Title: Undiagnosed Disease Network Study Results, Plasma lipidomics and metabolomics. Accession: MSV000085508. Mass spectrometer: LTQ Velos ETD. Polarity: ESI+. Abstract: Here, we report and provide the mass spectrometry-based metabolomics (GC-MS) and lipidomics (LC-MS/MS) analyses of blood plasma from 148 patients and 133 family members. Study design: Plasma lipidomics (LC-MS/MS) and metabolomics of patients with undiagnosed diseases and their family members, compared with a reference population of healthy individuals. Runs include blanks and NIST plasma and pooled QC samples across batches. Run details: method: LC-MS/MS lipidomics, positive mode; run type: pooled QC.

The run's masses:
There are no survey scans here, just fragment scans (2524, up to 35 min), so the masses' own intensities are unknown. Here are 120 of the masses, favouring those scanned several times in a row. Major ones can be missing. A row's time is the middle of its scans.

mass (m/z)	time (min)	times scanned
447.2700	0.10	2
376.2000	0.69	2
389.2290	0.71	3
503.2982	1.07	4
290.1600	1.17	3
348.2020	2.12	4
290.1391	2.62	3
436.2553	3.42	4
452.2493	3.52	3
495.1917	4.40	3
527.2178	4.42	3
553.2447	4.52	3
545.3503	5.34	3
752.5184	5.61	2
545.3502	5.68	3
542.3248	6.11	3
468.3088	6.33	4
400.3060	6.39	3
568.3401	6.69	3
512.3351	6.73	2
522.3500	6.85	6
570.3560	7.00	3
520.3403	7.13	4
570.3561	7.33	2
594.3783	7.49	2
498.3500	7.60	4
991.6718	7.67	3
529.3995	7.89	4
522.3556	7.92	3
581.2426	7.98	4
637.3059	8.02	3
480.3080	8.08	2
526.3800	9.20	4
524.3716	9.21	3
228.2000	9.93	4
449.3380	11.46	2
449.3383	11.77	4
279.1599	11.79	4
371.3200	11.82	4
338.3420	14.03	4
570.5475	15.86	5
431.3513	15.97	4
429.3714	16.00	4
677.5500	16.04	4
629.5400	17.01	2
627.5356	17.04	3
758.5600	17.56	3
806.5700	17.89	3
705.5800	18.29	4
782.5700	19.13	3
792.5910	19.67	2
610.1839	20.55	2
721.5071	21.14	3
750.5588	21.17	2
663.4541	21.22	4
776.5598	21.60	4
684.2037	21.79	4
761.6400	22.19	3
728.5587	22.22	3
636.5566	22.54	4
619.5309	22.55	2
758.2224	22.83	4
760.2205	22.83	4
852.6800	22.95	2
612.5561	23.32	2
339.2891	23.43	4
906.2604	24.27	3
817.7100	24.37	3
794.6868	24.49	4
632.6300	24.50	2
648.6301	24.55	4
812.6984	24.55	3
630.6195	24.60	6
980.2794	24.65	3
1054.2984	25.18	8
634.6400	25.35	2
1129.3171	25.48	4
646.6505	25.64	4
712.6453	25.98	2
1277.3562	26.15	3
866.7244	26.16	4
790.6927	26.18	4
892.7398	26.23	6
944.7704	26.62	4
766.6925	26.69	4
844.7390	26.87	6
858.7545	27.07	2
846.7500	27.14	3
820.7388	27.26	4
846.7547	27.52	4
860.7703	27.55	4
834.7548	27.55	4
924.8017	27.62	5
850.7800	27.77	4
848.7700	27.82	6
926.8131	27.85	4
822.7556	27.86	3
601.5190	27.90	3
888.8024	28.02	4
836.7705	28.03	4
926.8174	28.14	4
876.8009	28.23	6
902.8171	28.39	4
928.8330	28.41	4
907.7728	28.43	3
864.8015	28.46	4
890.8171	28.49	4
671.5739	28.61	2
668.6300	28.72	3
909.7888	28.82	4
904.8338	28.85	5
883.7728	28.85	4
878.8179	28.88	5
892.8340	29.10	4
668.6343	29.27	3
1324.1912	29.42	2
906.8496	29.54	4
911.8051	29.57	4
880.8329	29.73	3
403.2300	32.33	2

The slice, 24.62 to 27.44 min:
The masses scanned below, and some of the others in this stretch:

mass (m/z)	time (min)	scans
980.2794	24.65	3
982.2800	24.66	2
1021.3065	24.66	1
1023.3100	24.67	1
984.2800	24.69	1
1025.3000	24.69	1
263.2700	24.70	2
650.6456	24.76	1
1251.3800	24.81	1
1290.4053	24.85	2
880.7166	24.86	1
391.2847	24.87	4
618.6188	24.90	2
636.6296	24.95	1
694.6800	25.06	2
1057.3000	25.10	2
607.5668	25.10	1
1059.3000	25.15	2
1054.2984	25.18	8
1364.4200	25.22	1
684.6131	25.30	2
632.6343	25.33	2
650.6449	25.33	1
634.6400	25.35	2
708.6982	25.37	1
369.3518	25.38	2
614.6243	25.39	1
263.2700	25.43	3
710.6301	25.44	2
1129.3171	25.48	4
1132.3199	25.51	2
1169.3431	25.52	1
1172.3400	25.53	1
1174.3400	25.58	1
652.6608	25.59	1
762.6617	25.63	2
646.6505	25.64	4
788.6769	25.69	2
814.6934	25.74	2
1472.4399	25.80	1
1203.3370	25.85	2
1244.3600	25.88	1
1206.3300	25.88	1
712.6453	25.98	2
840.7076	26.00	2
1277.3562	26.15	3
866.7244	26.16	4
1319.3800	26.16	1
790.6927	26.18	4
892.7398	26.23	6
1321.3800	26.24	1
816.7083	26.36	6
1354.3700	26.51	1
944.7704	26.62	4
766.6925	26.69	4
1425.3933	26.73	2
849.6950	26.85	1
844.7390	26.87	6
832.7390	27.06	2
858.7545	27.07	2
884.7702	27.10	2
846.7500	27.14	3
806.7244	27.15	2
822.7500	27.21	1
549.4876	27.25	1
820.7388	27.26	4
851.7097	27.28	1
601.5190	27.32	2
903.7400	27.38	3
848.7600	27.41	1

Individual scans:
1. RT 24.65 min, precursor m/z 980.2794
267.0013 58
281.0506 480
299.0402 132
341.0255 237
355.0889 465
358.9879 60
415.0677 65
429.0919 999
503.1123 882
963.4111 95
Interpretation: Likely siloxane background ion. A better scan would help confirm this. Estimated probability 0.93.

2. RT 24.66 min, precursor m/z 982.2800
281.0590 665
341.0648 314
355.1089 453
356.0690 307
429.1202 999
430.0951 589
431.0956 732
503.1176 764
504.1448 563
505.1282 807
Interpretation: Ion formula probably C43H52NO25+. A better scan would help confirm this. Estimated probability 0.75.
Fragment ions: 341.0648 C18H13O7+; 429.1202 C22H21O9+; 503.1176 C24H23O12+; 504.1448 C31H22NO6+

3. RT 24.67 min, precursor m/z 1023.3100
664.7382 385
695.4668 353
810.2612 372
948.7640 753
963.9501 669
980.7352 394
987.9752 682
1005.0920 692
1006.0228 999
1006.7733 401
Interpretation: Ion formula probably C45H55N2O25+. This ion alone may not settle the call.

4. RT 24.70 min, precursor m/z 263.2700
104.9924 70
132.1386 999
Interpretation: Ion formula probably C14H35N2O2+. Estimated probability 0.74.
Fragment ions: 132.1386 C7H18NO+

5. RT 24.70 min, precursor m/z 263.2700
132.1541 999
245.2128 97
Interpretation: Ion formula probably C14H35N2O2+. A better scan would help confirm this. Much of the strong signal is not assigned to this ion.

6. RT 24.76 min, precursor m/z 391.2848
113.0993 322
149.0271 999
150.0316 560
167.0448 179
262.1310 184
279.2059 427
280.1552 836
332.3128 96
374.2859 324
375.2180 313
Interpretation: Ion formula probably C24H39O4+. Much of the strong signal is not assigned to this ion.

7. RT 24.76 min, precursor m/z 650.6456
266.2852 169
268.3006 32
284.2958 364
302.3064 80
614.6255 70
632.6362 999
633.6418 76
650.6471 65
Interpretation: A weak lead: Cer 42:1;O2, C42H83NO3, [M+H]+. Estimated probability 0.67.
Fragment ions: 266.2852 C18H36N+; 284.2958 C18H38NO+; 302.3064 C18H40NO2+; 614.6255 C42H80NO+ (loss of 2 H2O); 632.6362 C42H82NO2+ (loss of H2O); 650.6471 C42H84NO3+ precursor

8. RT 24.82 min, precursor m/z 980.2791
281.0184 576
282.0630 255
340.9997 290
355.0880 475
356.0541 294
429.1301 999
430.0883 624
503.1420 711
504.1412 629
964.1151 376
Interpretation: Likely siloxane background ion. A better scan would help confirm this. Estimated probability 0.93.

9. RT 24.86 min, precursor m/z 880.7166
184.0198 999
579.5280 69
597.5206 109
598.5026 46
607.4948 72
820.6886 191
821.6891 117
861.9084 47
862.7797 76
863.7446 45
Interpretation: Ion formula C52H99NO7P+; adduct and structure open. A better scan would help confirm this.

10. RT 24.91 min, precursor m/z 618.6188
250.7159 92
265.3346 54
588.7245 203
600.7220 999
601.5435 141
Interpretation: Ion formula C41H80NO2+; adduct and structure open. A better scan would help confirm this. Much of the strong signal is not assigned to this ion.

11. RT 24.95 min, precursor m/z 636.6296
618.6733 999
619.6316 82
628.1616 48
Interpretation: Ion formula probably C41H82NO3+. Much of the strong signal is not assigned to this ion.

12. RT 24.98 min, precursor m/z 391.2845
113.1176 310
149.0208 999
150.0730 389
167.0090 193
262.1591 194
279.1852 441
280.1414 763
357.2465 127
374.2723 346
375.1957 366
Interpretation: Ion formula probably C24H39O4+. Much of the strong signal is not assigned to this ion.

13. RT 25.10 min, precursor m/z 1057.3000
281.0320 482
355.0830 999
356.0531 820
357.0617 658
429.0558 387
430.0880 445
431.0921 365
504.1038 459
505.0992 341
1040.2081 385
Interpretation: Likely siloxane background ion. A better scan would help confirm this. Estimated probability 0.93.

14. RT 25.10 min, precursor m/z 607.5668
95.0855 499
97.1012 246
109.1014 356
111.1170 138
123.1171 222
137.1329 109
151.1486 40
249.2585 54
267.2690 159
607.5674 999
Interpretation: Ion formula C39H75O4+; adduct and structure open. Estimated probability 1.00.
Fragment ions: 95.0855 C7H11+; 97.1012 C7H13+; 109.1014 C8H13+; 111.1170 C8H15+; 123.1171 C9H15+; 137.1329 C10H17+; 151.1486 C11H19+; 249.2585 C18H33+; 267.2690 C18H35O+; 607.5674 C39H75O4+ precursor

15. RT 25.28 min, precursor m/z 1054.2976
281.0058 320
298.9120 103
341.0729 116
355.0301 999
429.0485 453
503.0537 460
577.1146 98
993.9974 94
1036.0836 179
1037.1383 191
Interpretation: Likely siloxane background ion. A better scan would help confirm this. Estimated probability 0.93.

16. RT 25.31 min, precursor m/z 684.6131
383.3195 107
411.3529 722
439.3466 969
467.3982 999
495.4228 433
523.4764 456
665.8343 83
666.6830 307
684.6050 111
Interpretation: Ion formula probably C41H82NO6+.

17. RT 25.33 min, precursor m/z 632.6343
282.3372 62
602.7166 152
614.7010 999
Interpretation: Ion formula probably C42H82NO2+. A better scan would help confirm this. Much of the strong signal is not assigned to this ion.

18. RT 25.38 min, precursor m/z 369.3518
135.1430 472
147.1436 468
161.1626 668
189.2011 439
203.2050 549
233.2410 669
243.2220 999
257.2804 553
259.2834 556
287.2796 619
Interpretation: Ion formula C27H45+; adduct and structure open. A better scan would help confirm this. Much of the strong signal is not assigned to this ion.

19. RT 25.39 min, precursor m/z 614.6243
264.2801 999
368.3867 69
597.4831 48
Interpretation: Ion formula probably C42H80NO+. Estimated probability 0.73.

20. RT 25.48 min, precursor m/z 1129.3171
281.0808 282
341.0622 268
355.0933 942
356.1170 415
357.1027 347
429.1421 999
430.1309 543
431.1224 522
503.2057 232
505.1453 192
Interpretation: Likely siloxane background ion. A better scan would help confirm this. Estimated probability 0.93.

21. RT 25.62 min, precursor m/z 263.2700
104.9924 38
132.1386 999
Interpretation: Ion formula probably C14H35N2O2+. Estimated probability 0.74.
Fragment ions: 132.1386 C7H18NO+

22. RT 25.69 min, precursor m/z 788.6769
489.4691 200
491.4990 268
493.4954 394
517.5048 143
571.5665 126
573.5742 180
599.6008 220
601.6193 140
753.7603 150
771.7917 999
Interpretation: Ion formula C49H90NO6+; adduct and structure open. A better scan would help confirm this.

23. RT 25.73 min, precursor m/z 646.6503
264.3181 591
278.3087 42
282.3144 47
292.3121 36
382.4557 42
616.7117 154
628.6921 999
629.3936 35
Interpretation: Ion formula probably C43H84NO2+. A better scan would help confirm this. Much of the strong signal is not assigned to this ion.

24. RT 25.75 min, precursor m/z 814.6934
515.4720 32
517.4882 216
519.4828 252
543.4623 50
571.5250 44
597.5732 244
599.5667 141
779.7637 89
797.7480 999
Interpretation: Ion formula probably C51H92NO6+. A better scan would help confirm this. Much of the strong signal is not assigned to this ion.

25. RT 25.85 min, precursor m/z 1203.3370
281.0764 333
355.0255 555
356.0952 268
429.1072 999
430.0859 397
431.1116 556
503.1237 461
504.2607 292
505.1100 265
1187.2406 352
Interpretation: Likely siloxane background ion. A better scan would help confirm this. Estimated probability 0.93.

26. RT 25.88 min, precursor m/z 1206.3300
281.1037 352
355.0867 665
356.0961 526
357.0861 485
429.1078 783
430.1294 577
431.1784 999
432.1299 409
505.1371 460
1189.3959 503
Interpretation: Likely siloxane background ion. A better scan would help confirm this. Estimated probability 0.91.

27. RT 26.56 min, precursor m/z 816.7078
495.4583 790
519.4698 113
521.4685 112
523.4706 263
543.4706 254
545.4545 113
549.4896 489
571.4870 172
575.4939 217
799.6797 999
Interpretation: Ion formula C51H94NO6+; adduct and structure open. Estimated probability 0.95.
Fragment ions: 495.4583 C35H59O+; 523.4706 C33H63O4+; 545.4545 C35H61O4+; 549.4896 C35H65O4+; 575.4939 C36H65NO4+•; 799.6797 C51H91O6+ (loss of NH3)

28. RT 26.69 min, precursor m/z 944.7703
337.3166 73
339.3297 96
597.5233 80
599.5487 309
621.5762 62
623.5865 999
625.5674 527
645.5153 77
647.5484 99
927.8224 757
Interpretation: Ion formula C61H102NO6+; adduct and structure open. Estimated probability 0.96.
Fragment ions: 597.5233 C40H69O3+

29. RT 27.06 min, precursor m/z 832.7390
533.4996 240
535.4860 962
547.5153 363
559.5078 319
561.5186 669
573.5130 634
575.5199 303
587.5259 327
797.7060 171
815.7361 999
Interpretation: Ion formula probably C52H98NO6+.

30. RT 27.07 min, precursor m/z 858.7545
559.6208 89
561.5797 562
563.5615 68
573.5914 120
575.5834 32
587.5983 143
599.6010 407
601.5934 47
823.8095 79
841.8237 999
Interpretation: Ion formula probably C54H100NO6+.

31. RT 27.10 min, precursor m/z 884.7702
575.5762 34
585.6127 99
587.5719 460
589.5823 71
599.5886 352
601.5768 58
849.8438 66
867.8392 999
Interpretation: Ion formula probably C56H102NO6+. Much of the strong signal is not assigned to this ion.

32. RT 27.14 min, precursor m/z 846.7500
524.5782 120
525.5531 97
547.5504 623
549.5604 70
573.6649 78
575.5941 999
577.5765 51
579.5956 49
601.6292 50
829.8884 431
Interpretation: Ion formula probably C53H100NO6+. A better scan would help confirm this.

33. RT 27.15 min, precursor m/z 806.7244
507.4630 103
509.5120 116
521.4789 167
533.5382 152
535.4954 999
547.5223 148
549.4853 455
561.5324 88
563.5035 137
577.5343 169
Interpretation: Ion formula C50H96NO6+; adduct and structure open. Estimated probability 0.95.
Fragment ions: 549.4853 C35H65O4+; 563.5035 C36H67O4+

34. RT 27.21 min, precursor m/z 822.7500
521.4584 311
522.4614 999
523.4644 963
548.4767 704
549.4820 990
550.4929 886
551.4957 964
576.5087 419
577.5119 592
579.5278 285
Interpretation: Ion formula probably C51H100NO6+. A better scan would help confirm this.

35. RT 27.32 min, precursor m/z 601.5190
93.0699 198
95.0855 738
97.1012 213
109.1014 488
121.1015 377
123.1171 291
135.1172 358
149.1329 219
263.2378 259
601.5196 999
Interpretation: Likely formula C39H70O5 ([M+H-H2O]+, ion C39H69O4+). Estimated probability 0.85.
Fragment ions: 93.0699 C7H9+; 95.0855 C7H11+; 97.1012 C7H13+; 109.1014 C8H13+; 121.1015 C9H13+; 123.1171 C9H15+; 135.1172 C10H15+; 149.1329 C11H17+; 263.2378 C18H31O+; 601.5196 C39H69O4+ precursor

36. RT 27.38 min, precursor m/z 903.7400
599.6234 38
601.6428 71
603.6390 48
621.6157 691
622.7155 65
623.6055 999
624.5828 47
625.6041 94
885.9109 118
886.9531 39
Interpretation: Ion formula C57H100NaO6+; adduct and structure open. A better scan would help confirm this.

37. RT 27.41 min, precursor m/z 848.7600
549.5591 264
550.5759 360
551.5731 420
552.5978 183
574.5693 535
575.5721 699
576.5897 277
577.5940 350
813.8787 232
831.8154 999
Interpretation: Ion formula probably C53H100NO6+. The selected precursor is its M+2 isotope peak.

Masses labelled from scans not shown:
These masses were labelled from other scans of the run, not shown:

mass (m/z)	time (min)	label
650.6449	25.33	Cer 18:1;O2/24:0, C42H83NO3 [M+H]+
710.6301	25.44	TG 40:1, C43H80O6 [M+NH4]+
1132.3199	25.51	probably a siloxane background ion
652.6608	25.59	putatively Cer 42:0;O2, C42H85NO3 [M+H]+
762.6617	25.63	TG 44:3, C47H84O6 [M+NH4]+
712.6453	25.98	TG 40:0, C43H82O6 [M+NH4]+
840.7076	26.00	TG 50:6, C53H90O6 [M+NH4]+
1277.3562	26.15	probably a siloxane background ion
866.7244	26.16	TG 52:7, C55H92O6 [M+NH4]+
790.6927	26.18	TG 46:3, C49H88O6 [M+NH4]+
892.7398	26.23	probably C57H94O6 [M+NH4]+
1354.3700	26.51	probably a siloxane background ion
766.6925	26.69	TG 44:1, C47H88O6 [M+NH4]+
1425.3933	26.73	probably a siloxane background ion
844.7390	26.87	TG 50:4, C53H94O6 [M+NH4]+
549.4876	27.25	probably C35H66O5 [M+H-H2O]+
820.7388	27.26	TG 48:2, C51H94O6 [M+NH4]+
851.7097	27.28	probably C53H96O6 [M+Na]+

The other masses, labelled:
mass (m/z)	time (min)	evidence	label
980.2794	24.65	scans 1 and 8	probably a siloxane background ion
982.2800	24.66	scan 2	tentatively C43H52NO25+
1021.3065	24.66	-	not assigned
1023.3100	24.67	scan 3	tentatively C45H55N2O25+
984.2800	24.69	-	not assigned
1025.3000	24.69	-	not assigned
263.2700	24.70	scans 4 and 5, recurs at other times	tentatively C14H35N2O2+ (perhaps background, or a peak's tail)
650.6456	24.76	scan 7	tentatively Cer 42:1;O2, C42H83NO3 [M+H]+
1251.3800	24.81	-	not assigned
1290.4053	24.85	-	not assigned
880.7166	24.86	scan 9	probably C52H99NO7P+
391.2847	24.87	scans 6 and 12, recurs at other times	tentatively C24H39O4+ (the spectrum may be mixed) (perhaps background, or a peak's tail)
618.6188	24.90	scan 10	probably C41H80NO2+ (the spectrum may be mixed)
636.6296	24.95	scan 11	tentatively C41H82NO3+ (the spectrum may be mixed)
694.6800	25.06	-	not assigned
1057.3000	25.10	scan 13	probably a siloxane background ion
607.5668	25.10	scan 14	C39H75O4+
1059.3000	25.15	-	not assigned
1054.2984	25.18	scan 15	probably a siloxane background ion
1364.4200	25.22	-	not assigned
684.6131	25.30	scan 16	tentatively C41H82NO6+
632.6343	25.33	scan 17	tentatively C42H82NO2+ (the spectrum may be mixed)
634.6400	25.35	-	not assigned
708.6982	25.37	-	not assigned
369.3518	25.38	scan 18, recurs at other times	probably C27H45+ (the spectrum may be mixed) (perhaps background, or a peak's tail)
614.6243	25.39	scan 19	tentatively C42H80NO+
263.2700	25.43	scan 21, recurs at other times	tentatively C14H35N2O2+ (perhaps background, or a peak's tail)
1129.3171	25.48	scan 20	probably a siloxane background ion
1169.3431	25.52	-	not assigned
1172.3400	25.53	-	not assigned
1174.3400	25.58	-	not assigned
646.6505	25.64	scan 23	tentatively C43H84NO2+ (the spectrum may be mixed)
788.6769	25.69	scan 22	probably C49H90NO6+
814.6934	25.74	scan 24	tentatively C51H92NO6+ (the spectrum may be mixed)
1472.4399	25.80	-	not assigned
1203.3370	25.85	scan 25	probably a siloxane background ion
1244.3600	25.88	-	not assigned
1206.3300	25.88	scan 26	probably a siloxane background ion
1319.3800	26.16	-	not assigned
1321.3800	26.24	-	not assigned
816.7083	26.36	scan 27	C51H94NO6+
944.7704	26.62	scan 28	C61H102NO6+
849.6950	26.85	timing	probably [M+Na]+ of the molecule that gives 844.7390 (TG 50:4)
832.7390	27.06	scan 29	tentatively C52H98NO6+
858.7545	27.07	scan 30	tentatively C54H100NO6+
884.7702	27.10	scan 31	tentatively C56H102NO6+ (the spectrum may be mixed)
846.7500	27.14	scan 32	tentatively C53H100NO6+
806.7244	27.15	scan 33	C50H96NO6+
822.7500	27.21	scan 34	tentatively C51H100NO6+
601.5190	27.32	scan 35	probably C39H70O5 [M+H-H2O]+
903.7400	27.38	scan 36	probably C57H100NaO6+
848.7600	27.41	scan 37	perhaps an isotope peak of C53H100NO6+

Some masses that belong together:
- At 26.87 min, 2 masses probably come from one molecule, TG 50:4 (C53H94O6): 844.7390 [M+NH4]+ and 849.6950 [M+Na]+.